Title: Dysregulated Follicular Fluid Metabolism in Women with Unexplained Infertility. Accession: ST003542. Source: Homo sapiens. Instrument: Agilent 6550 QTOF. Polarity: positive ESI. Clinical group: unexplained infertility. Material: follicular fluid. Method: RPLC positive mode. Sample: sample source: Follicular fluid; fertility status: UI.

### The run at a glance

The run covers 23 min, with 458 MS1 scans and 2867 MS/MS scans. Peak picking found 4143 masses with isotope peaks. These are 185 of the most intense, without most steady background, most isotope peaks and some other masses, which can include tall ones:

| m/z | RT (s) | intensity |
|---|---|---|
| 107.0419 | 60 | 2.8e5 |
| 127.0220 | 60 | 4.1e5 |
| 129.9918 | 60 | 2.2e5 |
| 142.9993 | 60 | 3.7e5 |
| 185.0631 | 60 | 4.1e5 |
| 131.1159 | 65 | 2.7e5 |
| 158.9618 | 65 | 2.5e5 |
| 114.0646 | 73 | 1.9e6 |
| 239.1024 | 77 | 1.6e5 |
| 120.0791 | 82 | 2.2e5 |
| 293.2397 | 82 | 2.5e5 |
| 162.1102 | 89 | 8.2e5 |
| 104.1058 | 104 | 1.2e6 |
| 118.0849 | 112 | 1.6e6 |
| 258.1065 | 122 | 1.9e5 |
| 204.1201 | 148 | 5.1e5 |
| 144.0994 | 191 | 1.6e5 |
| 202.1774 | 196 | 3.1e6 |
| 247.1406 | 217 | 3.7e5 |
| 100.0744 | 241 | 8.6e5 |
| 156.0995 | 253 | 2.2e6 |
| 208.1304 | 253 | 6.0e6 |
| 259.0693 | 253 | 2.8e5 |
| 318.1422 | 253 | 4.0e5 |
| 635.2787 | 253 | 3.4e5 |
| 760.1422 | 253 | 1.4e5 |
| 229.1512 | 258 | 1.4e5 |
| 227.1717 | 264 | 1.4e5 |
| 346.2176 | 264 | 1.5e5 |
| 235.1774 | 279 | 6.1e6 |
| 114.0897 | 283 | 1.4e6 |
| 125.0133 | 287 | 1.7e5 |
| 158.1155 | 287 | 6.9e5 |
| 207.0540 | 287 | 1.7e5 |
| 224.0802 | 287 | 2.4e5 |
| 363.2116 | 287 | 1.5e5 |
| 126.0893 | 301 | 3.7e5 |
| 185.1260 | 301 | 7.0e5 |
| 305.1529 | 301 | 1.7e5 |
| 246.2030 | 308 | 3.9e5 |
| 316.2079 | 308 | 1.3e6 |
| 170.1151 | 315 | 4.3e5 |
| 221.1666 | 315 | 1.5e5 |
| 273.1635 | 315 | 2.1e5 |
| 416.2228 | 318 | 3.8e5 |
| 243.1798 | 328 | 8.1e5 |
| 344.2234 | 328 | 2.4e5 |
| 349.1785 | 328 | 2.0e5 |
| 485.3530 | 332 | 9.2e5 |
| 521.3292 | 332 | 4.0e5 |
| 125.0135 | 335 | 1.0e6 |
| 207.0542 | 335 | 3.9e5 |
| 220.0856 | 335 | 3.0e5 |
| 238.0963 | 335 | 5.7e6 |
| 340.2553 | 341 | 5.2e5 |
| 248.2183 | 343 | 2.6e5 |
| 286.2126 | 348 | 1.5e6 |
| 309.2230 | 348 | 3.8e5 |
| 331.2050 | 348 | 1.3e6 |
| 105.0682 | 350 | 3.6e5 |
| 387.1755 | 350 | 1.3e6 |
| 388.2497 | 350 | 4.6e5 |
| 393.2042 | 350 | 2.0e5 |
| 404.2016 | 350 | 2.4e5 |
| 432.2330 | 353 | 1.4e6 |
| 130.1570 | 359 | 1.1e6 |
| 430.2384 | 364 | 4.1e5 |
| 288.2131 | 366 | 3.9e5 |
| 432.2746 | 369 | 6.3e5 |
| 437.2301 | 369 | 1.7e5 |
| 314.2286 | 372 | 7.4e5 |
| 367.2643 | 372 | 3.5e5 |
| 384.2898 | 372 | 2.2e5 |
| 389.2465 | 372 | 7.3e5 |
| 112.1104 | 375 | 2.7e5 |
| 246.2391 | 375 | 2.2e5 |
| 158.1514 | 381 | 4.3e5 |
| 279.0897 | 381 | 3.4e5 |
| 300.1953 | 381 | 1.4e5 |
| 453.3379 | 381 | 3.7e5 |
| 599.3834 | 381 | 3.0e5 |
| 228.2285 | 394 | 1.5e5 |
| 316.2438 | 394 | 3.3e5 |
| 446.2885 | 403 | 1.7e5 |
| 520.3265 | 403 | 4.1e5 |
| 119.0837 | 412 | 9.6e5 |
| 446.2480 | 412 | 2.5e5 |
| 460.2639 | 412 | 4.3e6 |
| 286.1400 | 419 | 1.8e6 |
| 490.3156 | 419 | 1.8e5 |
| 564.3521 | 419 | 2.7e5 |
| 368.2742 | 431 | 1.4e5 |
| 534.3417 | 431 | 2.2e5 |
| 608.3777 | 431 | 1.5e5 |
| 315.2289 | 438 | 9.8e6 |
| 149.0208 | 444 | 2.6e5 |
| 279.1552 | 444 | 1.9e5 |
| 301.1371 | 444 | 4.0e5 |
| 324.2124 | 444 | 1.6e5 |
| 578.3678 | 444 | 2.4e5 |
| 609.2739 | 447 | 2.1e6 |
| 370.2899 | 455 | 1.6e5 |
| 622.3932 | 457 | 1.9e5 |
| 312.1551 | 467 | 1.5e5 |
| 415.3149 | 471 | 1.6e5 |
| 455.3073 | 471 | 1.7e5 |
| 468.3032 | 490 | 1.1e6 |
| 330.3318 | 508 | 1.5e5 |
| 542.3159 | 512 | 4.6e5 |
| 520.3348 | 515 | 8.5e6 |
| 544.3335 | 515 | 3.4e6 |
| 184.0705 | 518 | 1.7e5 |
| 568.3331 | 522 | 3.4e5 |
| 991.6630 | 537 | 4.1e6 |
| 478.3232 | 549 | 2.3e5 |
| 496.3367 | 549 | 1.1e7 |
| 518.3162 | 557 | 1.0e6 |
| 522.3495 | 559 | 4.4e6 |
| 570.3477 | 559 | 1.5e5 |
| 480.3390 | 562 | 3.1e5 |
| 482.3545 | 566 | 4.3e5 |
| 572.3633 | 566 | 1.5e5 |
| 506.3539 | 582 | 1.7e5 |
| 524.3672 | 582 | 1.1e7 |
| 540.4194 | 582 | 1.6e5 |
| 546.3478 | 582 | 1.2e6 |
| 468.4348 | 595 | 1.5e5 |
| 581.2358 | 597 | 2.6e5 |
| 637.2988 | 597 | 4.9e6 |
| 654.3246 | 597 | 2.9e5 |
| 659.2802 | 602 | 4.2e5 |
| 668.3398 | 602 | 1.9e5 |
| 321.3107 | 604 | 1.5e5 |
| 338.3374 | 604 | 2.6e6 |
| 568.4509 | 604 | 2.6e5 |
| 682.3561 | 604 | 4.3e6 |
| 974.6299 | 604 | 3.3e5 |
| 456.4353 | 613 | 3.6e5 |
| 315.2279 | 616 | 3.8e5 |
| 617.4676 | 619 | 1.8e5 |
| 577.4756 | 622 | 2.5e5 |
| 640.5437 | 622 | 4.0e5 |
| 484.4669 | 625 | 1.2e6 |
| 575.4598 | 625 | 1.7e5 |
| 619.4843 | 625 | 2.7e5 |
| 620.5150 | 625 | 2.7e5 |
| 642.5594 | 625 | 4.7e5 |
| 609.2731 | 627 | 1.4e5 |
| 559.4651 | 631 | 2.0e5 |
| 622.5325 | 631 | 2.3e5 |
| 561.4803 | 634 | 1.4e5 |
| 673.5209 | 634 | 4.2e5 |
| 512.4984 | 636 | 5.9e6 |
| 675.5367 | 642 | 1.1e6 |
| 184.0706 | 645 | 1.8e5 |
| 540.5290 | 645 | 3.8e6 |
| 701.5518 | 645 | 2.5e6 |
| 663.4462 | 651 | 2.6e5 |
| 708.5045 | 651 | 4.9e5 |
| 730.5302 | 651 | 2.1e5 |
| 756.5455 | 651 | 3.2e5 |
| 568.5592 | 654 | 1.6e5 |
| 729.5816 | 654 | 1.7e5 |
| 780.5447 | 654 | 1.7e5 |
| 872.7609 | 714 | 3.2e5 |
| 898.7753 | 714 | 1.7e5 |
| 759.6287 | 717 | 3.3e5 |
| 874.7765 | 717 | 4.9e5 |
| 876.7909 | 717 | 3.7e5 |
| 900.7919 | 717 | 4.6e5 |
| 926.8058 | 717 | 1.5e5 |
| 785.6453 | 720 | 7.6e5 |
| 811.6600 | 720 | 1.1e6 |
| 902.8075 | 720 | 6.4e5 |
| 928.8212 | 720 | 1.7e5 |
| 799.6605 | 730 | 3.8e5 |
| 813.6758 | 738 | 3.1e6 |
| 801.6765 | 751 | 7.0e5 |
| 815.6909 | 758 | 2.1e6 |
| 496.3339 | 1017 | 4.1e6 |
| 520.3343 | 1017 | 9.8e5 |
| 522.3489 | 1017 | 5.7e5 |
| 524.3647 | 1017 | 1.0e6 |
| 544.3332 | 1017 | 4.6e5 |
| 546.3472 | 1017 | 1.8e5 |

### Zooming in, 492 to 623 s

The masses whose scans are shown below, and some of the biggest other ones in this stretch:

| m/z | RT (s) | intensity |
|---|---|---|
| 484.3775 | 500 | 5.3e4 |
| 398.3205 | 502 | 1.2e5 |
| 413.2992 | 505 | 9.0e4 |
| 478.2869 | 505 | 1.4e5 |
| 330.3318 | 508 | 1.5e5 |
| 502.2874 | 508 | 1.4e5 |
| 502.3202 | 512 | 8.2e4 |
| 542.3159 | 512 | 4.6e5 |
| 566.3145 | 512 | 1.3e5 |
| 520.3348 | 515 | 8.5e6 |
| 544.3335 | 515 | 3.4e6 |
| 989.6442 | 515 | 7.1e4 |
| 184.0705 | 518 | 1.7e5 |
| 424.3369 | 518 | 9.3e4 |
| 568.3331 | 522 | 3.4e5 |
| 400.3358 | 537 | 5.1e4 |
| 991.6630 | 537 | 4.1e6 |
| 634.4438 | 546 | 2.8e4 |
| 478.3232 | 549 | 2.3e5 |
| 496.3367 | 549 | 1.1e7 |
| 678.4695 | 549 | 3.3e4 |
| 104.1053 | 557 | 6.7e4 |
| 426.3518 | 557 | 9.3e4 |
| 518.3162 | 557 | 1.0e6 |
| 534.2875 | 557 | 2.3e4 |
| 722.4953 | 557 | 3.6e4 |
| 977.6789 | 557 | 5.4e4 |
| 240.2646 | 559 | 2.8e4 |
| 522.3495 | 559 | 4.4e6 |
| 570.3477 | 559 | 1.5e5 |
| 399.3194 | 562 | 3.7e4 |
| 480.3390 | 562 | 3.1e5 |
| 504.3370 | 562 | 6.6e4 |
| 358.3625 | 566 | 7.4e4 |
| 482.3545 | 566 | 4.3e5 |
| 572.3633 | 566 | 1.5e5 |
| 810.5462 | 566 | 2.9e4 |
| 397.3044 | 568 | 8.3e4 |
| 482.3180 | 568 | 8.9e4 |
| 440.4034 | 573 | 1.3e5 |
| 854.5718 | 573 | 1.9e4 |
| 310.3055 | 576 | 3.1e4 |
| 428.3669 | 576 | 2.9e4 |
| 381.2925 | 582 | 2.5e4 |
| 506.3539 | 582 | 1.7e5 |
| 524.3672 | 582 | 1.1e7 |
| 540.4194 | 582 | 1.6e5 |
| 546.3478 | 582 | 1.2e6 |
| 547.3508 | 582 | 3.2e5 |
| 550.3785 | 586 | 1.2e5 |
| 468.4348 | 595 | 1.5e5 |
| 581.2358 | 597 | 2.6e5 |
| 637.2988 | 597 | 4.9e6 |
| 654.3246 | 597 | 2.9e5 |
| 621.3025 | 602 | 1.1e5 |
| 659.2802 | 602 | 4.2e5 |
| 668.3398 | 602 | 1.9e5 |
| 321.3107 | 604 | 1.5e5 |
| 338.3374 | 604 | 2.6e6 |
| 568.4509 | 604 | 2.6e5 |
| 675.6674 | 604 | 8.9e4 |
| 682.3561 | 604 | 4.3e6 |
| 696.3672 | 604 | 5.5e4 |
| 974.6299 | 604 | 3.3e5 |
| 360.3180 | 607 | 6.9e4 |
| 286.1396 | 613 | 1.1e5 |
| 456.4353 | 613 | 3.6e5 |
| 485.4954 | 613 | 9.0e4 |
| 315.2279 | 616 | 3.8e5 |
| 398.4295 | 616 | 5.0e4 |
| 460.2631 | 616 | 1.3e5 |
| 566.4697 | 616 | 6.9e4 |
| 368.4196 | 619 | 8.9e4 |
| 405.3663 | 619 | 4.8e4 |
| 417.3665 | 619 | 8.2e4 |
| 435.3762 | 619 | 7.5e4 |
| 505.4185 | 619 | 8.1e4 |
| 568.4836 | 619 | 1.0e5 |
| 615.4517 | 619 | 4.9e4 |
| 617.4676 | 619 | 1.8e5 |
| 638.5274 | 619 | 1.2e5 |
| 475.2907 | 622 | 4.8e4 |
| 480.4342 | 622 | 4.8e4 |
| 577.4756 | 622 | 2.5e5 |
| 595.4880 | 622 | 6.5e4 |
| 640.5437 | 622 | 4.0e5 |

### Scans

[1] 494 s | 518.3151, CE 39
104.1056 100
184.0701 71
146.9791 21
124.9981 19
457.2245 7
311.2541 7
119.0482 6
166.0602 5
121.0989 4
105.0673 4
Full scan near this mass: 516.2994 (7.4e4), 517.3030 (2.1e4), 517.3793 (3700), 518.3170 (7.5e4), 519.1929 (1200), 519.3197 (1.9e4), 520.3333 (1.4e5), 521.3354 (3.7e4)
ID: By mass alone: 104.1056 C5H14NO+. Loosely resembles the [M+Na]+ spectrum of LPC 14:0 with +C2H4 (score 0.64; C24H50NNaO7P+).

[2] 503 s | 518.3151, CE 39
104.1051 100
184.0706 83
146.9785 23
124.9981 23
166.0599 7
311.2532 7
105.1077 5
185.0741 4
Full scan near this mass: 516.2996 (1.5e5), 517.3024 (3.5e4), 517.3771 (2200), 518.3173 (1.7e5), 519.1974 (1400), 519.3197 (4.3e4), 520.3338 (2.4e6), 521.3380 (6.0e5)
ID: Tentative composition C24H50NNaO7P+. This ion alone may not settle the call.

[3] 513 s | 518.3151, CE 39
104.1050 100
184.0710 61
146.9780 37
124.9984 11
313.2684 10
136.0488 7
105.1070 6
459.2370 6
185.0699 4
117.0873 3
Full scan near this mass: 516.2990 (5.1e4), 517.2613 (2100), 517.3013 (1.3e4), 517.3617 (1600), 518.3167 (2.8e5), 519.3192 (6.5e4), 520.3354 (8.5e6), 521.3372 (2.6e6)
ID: The ion is C24H50NNaO7P+. This ion alone may not settle the call.

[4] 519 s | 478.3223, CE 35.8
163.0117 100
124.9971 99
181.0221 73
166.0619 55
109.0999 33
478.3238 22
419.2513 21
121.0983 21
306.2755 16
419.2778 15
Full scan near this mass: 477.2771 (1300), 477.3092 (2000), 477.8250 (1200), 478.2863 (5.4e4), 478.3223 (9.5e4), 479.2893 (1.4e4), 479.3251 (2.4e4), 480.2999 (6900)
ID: By mass alone: 109.0999 C8H13+.

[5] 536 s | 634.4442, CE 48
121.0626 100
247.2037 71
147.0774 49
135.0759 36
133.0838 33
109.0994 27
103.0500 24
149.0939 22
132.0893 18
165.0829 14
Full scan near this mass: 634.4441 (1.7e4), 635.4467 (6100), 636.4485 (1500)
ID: The ion is C33H64NO10+. This scan alone may not settle the call. Much of the strong signal is not assigned to this ion.

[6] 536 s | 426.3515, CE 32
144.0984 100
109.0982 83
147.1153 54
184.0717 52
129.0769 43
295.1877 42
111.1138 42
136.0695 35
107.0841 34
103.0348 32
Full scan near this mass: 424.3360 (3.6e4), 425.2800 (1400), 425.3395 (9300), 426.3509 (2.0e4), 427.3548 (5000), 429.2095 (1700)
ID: By mass alone: 147.1153 C11H15+, 107.0841 C8H11+.

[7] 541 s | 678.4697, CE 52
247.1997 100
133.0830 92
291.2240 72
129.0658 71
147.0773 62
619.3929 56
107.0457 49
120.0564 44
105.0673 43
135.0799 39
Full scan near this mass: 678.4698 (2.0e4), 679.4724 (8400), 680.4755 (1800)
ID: By mass alone: 135.0799 C9H11O+.

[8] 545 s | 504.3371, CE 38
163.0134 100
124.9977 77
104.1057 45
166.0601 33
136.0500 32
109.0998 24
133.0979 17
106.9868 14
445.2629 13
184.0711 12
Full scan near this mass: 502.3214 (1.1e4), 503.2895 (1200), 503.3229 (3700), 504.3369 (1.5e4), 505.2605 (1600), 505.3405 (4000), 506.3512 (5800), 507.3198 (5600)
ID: Tentative composition C24H52NNaO6P+. This ion alone may not settle the call.
Annotated peaks:
  104.1057 = C5H14NO+
  106.9868 = H5NaO3P+
  109.0998 = C8H13+
  136.0500 = C8H8O2+•
  166.0601 = C9H10O3+•
  445.2629 = C21H43NaO6P+ loss of C3H9N

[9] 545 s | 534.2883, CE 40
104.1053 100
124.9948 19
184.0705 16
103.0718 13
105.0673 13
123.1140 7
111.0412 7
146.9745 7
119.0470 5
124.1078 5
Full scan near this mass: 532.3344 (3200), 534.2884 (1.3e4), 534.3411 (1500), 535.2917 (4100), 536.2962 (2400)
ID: Tentatively the lipid LPC 16:0 (C24H50NO7P, [M+K]+). This ion alone may not settle the call.
Annotated peaks:
  104.1053 = C5H14NO+

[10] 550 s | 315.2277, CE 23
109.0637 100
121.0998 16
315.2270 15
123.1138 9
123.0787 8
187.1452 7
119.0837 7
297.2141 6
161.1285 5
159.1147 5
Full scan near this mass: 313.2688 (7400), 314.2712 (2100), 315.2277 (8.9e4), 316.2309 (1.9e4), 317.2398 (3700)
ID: Tentatively progesterone, CC(=O)C1CCC2C3CCC4=CC(=O)CCC4(C)C3CCC12C or a related isomer (C21H30O2, [M+H]+). This scan alone may not settle the call.
Annotated peaks:
  109.0637 = C7H9O+
  119.0837 = C9H11+
  121.0998 = C9H13+
  123.0787 = C8H11O+
  159.1147 = C12H15+
  315.2270 = C21H31O2+ (precursor)
Chance of each structure for C21H30O2 [M+H]+:
  progesterone, CC(=O)C1CCC2C3CCC4=CC(=O)CCC4(C)C3CCC12C (0.47)
  CC(=O)C1CCC2C1CCC1(C)C2CCC2=CC(=O)CCC21C (0.14)
  C=C1CCC(O)CC1=CC=C1CCCC2(C)C(C(C)=O)CCC12 (0.09)
  CC(C)C12CCC3C(CCC4=CC(=O)CCC43C)C1CCC2=O (0.05)
  CC(=O)C1CCC2C3CCC4=CCC(=O)CC4(C)C3CCC12C (0.03)
  other (0.22)

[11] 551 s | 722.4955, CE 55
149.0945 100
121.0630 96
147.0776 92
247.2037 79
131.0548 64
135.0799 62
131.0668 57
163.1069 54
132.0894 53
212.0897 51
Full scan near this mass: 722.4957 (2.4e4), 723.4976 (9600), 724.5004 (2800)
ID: Tentative composition C37H72NO12+. This scan alone may not settle the call. Much of the strong signal is not assigned to this ion.

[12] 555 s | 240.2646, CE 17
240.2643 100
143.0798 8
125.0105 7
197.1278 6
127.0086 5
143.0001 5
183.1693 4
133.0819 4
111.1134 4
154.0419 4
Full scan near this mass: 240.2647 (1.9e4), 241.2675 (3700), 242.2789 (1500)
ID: No annotation.

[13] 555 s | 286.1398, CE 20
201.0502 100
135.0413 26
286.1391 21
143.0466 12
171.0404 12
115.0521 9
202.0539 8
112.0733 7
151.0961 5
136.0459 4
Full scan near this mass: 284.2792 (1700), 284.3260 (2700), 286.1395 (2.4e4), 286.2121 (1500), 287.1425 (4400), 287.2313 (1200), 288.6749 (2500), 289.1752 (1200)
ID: The ion is C17H20NO3+. This scan alone may not settle the call. Much of the strong signal is not assigned to this ion.

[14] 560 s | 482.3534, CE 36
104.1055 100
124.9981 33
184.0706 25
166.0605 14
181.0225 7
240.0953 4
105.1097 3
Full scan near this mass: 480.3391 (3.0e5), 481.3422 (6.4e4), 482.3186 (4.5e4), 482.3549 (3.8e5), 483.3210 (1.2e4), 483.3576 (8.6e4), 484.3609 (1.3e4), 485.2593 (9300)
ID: Probably LPC O-16:0, C24H52NO6P, as [M+H]+.
Annotated peaks:
  104.1055 = C5H14NO+
  124.9981 = C2H6O4P+
  166.0605 = C5H13NO3P+

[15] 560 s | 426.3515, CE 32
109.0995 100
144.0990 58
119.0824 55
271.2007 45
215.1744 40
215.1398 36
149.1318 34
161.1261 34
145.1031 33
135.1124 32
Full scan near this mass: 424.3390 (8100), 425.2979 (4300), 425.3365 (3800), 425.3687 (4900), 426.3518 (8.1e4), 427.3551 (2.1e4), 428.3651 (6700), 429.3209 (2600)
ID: By mass alone: 149.1318 C11H17+, 109.0995 C8H13+.

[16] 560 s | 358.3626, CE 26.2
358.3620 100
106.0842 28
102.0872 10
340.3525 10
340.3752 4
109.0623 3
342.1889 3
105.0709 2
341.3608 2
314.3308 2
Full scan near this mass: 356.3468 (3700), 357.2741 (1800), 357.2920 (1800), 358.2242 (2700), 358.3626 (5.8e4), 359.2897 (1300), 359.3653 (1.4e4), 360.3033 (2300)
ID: Mass differences fit H2O to 340.3525.

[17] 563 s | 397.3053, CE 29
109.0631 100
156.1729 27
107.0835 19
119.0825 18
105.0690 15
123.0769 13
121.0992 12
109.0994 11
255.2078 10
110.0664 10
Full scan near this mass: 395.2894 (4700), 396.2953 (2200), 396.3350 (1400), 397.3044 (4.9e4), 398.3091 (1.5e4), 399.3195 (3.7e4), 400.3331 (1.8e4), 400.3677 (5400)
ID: Likely formula C27H40O2 ([M+H]+, ion C27H41O2+). This scan alone may not settle the call.
Annotated peaks:
  105.0690 = C8H9+
  109.0631 = C7H9O+
  109.0994 = C8H13+
  121.0992 = C9H13+
  255.2078 = C19H27+

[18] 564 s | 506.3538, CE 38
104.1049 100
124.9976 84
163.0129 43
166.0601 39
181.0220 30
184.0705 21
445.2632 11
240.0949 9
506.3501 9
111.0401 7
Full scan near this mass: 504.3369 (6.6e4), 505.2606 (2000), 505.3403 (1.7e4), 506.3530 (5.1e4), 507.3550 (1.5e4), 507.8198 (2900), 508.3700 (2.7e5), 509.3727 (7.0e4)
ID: Tentative composition C26H53NO6P+. This scan alone may not settle the call. Much of the strong signal is not assigned to this ion.

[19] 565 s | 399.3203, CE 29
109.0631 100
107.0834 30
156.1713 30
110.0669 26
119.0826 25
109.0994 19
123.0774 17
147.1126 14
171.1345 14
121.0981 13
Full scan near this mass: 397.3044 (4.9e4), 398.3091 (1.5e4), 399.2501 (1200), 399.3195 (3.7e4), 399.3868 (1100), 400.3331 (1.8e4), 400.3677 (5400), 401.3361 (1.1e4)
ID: By mass alone: 109.0994 C8H13+.

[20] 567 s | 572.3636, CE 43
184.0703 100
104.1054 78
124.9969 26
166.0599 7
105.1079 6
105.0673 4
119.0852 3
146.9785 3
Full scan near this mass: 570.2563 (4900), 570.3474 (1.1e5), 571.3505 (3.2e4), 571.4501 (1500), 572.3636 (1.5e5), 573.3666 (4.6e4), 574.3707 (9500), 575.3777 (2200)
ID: The ion is C28H56NNaO7P+. This ion alone may not settle the call.

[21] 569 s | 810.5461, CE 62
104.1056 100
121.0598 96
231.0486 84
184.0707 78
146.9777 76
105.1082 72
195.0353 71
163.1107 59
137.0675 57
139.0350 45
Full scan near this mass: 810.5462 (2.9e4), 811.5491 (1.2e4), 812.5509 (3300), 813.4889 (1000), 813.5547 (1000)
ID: By mass alone: 163.1107 C11H15O+, 104.1056 C5H14NO+.

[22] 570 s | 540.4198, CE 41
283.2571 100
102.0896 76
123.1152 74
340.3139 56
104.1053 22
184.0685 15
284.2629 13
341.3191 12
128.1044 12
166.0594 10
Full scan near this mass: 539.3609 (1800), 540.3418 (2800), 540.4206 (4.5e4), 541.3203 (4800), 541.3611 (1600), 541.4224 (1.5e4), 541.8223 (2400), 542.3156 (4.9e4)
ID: By mass alone: 123.1152 C9H15+, 104.1053 C5H14NO+.

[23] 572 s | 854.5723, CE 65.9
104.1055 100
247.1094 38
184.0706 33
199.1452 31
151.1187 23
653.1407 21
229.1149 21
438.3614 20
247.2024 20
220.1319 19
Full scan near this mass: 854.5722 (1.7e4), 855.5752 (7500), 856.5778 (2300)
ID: By mass alone: 104.1055 C5H14NO+.

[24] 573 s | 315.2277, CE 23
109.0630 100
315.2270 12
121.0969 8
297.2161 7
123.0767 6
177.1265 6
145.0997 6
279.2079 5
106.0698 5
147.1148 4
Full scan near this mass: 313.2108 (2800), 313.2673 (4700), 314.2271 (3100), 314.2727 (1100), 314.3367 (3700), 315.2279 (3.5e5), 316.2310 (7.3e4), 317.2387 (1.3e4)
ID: Tentatively progesterone, CC(=O)C1CCC2C3CCC4=CC(=O)CCC4(C)C3CCC12C or a related isomer (C21H30O2, [M+H]+). This scan alone may not settle the call.
Annotated peaks:
  109.0630 = C7H9O+
  145.0997 = C11H13+
  147.1148 = C11H15+
  177.1265 = C12H17O+
  279.2079 = C21H27+ loss of 2 H2O
  315.2270 = C21H31O2+ (precursor)
Chance of each structure for C21H30O2 [M+H]+:
  progesterone, CC(=O)C1CCC2C3CCC4=CC(=O)CCC4(C)C3CCC12C (0.43)
  CC(=O)C1CCC2C1CCC1(C)C2CCC2=CC(=O)CCC21C (0.12)
  C=C1CCC(O)CC1=CC=C1CCCC2(C)C(C(C)=O)CCC12 (0.08)
  CC(C)C12CCC3C(CCC4=CC(=O)CCC43C)C1CCC2=O (0.04)
  CC(=O)C1CCC2C3CCC4=CCC(=O)CC4(C)C3CCC12C (0.03)
  other (0.30)

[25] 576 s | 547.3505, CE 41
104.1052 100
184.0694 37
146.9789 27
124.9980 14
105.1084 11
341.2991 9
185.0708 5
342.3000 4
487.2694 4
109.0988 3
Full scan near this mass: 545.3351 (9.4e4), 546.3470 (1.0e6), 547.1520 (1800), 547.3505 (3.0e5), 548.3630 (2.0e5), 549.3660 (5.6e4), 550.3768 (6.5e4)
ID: Tentative composition C26H54NNaO7P+. The selected precursor is its M+1 isotope peak.

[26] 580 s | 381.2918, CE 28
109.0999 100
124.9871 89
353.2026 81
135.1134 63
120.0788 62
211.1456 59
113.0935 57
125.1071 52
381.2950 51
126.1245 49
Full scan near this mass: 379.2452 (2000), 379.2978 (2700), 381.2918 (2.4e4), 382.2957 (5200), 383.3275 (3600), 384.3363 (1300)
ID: By mass alone: 125.1071 C7H13N2+, 120.0788 C8H10N+, 109.0999 C8H13+.

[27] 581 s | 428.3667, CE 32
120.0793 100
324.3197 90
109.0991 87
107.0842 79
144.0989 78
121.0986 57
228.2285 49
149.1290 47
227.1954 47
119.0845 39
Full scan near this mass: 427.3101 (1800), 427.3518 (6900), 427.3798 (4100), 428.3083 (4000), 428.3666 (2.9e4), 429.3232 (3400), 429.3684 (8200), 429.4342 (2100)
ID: By mass alone: 120.0793 C8H10N+, 119.0845 C9H11+, 107.0842 C8H11+.

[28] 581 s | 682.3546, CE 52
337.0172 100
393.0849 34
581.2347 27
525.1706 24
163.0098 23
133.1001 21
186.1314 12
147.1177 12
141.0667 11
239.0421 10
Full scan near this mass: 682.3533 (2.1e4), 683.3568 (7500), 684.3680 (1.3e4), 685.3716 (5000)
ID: By mass alone: 133.1001 C10H13+.

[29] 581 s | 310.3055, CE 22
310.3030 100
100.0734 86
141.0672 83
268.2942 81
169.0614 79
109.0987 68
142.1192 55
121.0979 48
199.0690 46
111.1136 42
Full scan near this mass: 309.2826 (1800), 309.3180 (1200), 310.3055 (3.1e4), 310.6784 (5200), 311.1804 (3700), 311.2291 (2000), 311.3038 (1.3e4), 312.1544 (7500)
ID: Mass differences fit C2H2O to 268.2942.

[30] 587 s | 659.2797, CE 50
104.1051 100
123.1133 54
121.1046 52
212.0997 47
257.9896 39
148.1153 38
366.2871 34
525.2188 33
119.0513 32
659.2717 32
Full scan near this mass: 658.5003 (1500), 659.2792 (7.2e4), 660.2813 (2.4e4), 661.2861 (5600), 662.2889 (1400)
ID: Tentative composition C33H50NaO8P2+. This ion alone may not settle the call.

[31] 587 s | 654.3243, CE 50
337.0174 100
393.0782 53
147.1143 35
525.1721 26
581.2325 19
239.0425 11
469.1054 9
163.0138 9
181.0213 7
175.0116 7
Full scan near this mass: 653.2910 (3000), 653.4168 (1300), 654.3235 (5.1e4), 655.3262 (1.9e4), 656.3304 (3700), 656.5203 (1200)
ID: Elutes with scan 30, and the two masses fit one molecule, C33H50O8P2, as [M+Na]+ there and [M+NH4]+ here. So this ion is probably C33H54NO8P2+.

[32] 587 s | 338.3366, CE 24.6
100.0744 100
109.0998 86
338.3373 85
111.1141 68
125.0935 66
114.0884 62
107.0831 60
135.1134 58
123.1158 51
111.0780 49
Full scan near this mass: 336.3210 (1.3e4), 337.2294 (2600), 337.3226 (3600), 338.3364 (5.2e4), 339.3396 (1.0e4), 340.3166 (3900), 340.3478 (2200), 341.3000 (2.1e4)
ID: By mass alone: 123.1158 C9H15+, 109.0998 C8H13+.

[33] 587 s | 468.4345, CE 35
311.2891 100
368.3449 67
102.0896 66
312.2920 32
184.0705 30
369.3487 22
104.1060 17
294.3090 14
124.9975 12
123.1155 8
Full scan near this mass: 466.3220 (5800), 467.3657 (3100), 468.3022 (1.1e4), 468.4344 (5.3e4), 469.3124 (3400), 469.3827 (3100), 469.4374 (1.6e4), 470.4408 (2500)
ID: By mass alone: 123.1155 C9H15+, 104.1060 C5H14NO+.

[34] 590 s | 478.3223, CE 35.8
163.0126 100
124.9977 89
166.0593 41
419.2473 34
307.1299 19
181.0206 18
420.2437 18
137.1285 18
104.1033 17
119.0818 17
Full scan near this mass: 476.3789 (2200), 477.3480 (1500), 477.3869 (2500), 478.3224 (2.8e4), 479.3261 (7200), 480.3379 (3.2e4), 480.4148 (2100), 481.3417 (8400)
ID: Mass differences fit C3H9N to 419.2473.

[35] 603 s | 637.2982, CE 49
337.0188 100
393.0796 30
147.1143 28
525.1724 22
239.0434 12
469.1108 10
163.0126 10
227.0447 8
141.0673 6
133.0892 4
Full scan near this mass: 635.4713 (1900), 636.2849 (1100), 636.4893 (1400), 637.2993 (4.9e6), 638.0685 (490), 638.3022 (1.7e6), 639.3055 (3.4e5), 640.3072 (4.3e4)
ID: This mass peaks at the same time as that of scan 30, and the two masses fit one molecule, C33H50O8P2, as [M+Na]+ there and [M+H]+ here. Going by this scan only: Ion C23H46N6NaO13+; neutral C23H46N6O13, RDBE 4; structure open.
Annotated peaks:
  469.1108 = C11H22N6NaO13+
  525.1724 = C15H30N6NaO13+

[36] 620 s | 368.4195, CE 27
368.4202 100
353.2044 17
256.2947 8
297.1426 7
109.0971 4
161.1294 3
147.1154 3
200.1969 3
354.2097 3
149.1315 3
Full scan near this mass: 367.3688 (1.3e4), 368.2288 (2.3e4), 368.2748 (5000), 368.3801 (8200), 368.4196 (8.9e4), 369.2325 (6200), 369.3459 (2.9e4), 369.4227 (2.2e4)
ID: By mass alone: 149.1315 C11H17+, 147.1154 C11H15+.

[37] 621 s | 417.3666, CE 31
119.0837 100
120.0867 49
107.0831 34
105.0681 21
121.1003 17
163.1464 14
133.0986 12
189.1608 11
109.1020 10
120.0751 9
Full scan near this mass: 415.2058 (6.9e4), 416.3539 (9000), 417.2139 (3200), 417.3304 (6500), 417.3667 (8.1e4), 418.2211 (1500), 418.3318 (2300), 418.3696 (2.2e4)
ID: By mass alone: 163.1464 C12H19+, 121.1003 C9H13+, 119.0837 C9H11+, 105.0681 C8H9+.

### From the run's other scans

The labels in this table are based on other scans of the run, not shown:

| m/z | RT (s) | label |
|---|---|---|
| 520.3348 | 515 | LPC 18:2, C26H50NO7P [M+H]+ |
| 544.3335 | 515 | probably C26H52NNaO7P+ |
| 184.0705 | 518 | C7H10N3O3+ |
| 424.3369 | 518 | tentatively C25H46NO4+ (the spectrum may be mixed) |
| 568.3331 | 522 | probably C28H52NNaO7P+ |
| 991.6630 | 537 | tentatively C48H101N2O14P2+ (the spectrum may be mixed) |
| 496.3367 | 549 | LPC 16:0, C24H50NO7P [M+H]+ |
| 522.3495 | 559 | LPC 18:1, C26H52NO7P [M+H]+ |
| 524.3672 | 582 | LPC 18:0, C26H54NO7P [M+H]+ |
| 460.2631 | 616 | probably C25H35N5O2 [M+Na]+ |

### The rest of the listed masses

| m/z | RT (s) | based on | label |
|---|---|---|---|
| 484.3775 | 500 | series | likely an ethoxylated polymer, one of a series with steps of C2H4O |
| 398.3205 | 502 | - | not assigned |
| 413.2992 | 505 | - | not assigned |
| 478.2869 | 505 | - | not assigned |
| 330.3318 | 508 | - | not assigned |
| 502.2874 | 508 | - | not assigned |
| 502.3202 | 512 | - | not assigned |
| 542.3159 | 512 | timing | probably [M+Na]+ of the molecule that gives 520.3348 (LPC 18:2) |
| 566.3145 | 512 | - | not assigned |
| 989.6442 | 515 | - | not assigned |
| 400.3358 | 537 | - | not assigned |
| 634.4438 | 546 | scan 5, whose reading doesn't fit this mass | likely an ethoxylated polymer, one of a series with steps of C2H4O |
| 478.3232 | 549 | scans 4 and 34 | not assigned |
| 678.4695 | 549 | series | likely an ethoxylated polymer, one of a series with steps of C2H4O |
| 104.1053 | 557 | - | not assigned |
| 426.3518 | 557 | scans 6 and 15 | not assigned |
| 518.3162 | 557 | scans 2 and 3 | tentatively C24H50NNaO7P+ |
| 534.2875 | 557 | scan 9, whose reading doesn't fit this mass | not assigned |
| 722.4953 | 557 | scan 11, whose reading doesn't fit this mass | likely an ethoxylated polymer, one of a series with steps of C2H4O |
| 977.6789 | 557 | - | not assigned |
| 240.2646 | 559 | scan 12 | not assigned |
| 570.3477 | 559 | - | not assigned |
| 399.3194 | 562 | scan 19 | not assigned |
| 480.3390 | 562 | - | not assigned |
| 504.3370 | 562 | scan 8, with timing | probably [M+Na]+ of the molecule that gives 482.3545 (likely LPC O-16:0) |
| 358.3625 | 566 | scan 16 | not assigned |
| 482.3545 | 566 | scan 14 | likely LPC O-16:0, C24H52NO6P [M+H]+ |
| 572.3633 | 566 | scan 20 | probably C28H56NNaO7P+ |
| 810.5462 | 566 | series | likely an ethoxylated polymer, one of a series with steps of C2H4O |
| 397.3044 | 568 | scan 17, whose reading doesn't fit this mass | not assigned |
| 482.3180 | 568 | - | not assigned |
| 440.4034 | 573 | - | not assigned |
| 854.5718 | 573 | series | likely an ethoxylated polymer, one of a series with steps of C2H4O |
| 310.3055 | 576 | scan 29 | not assigned |
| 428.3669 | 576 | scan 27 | not assigned |
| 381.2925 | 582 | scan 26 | not assigned |
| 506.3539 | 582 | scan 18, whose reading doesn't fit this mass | not assigned |
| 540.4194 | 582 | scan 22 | not assigned |
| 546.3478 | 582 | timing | probably [M+Na]+ of the molecule that gives 524.3672 (LPC 18:0) |
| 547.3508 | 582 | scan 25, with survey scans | probably an isotope peak of 546.3478 |
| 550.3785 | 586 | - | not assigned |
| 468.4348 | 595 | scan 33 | not assigned |
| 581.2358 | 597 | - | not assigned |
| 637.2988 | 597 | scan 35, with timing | C23H46N6NaO13+, though it may just be [M+H]+ of the molecule that gives 659.2802 (tentatively C33H50O8P2) |
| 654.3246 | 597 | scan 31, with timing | probably [M+NH4]+ of the molecule that gives 659.2802 (tentatively C33H50O8P2) |
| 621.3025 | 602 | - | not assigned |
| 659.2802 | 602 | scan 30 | tentatively C33H50NaO8P2+, which with 654.3246 fits [M+Na]+ of C33H50O8P2 |
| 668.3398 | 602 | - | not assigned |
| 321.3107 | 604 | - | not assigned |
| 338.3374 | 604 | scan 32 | not assigned |
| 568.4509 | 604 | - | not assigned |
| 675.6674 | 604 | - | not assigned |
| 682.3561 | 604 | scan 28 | not assigned |
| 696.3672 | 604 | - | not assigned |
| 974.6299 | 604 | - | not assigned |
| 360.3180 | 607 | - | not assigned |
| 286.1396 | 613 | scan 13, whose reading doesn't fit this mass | not assigned |
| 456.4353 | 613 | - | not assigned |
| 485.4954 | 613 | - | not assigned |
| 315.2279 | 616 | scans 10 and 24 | tentatively progesterone or an isomer, C21H30O2 [M+H]+ |
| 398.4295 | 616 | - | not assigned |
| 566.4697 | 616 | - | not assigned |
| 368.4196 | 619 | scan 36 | not assigned |
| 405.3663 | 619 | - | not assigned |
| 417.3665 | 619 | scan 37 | not assigned |
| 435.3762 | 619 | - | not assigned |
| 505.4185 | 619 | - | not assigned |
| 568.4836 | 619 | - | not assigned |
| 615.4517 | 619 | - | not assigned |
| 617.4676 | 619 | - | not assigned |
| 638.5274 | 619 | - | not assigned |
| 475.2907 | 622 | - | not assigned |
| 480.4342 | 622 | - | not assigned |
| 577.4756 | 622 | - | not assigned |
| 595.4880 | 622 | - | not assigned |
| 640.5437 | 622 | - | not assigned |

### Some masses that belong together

- At 515 s, 2 masses probably come from one molecule, LPC 18:2 (C26H50NO7P): 520.3348 [M+H]+ and 542.3159 [M+Na]+.
- At 566 s, 2 masses probably come from one molecule, likely LPC O-16:0 (C24H52NO6P): 482.3545 [M+H]+ and 504.3370 [M+Na]+.
- At 582 s, 2 masses probably come from one molecule, LPC 18:0 (C26H54NO7P): 524.3672 [M+H]+ and 546.3478 [M+Na]+.
- At 602 s, 2 masses probably come from one molecule, C33H50O8P2: 659.2802 [M+Na]+ and 654.3246 [M+NH4]+.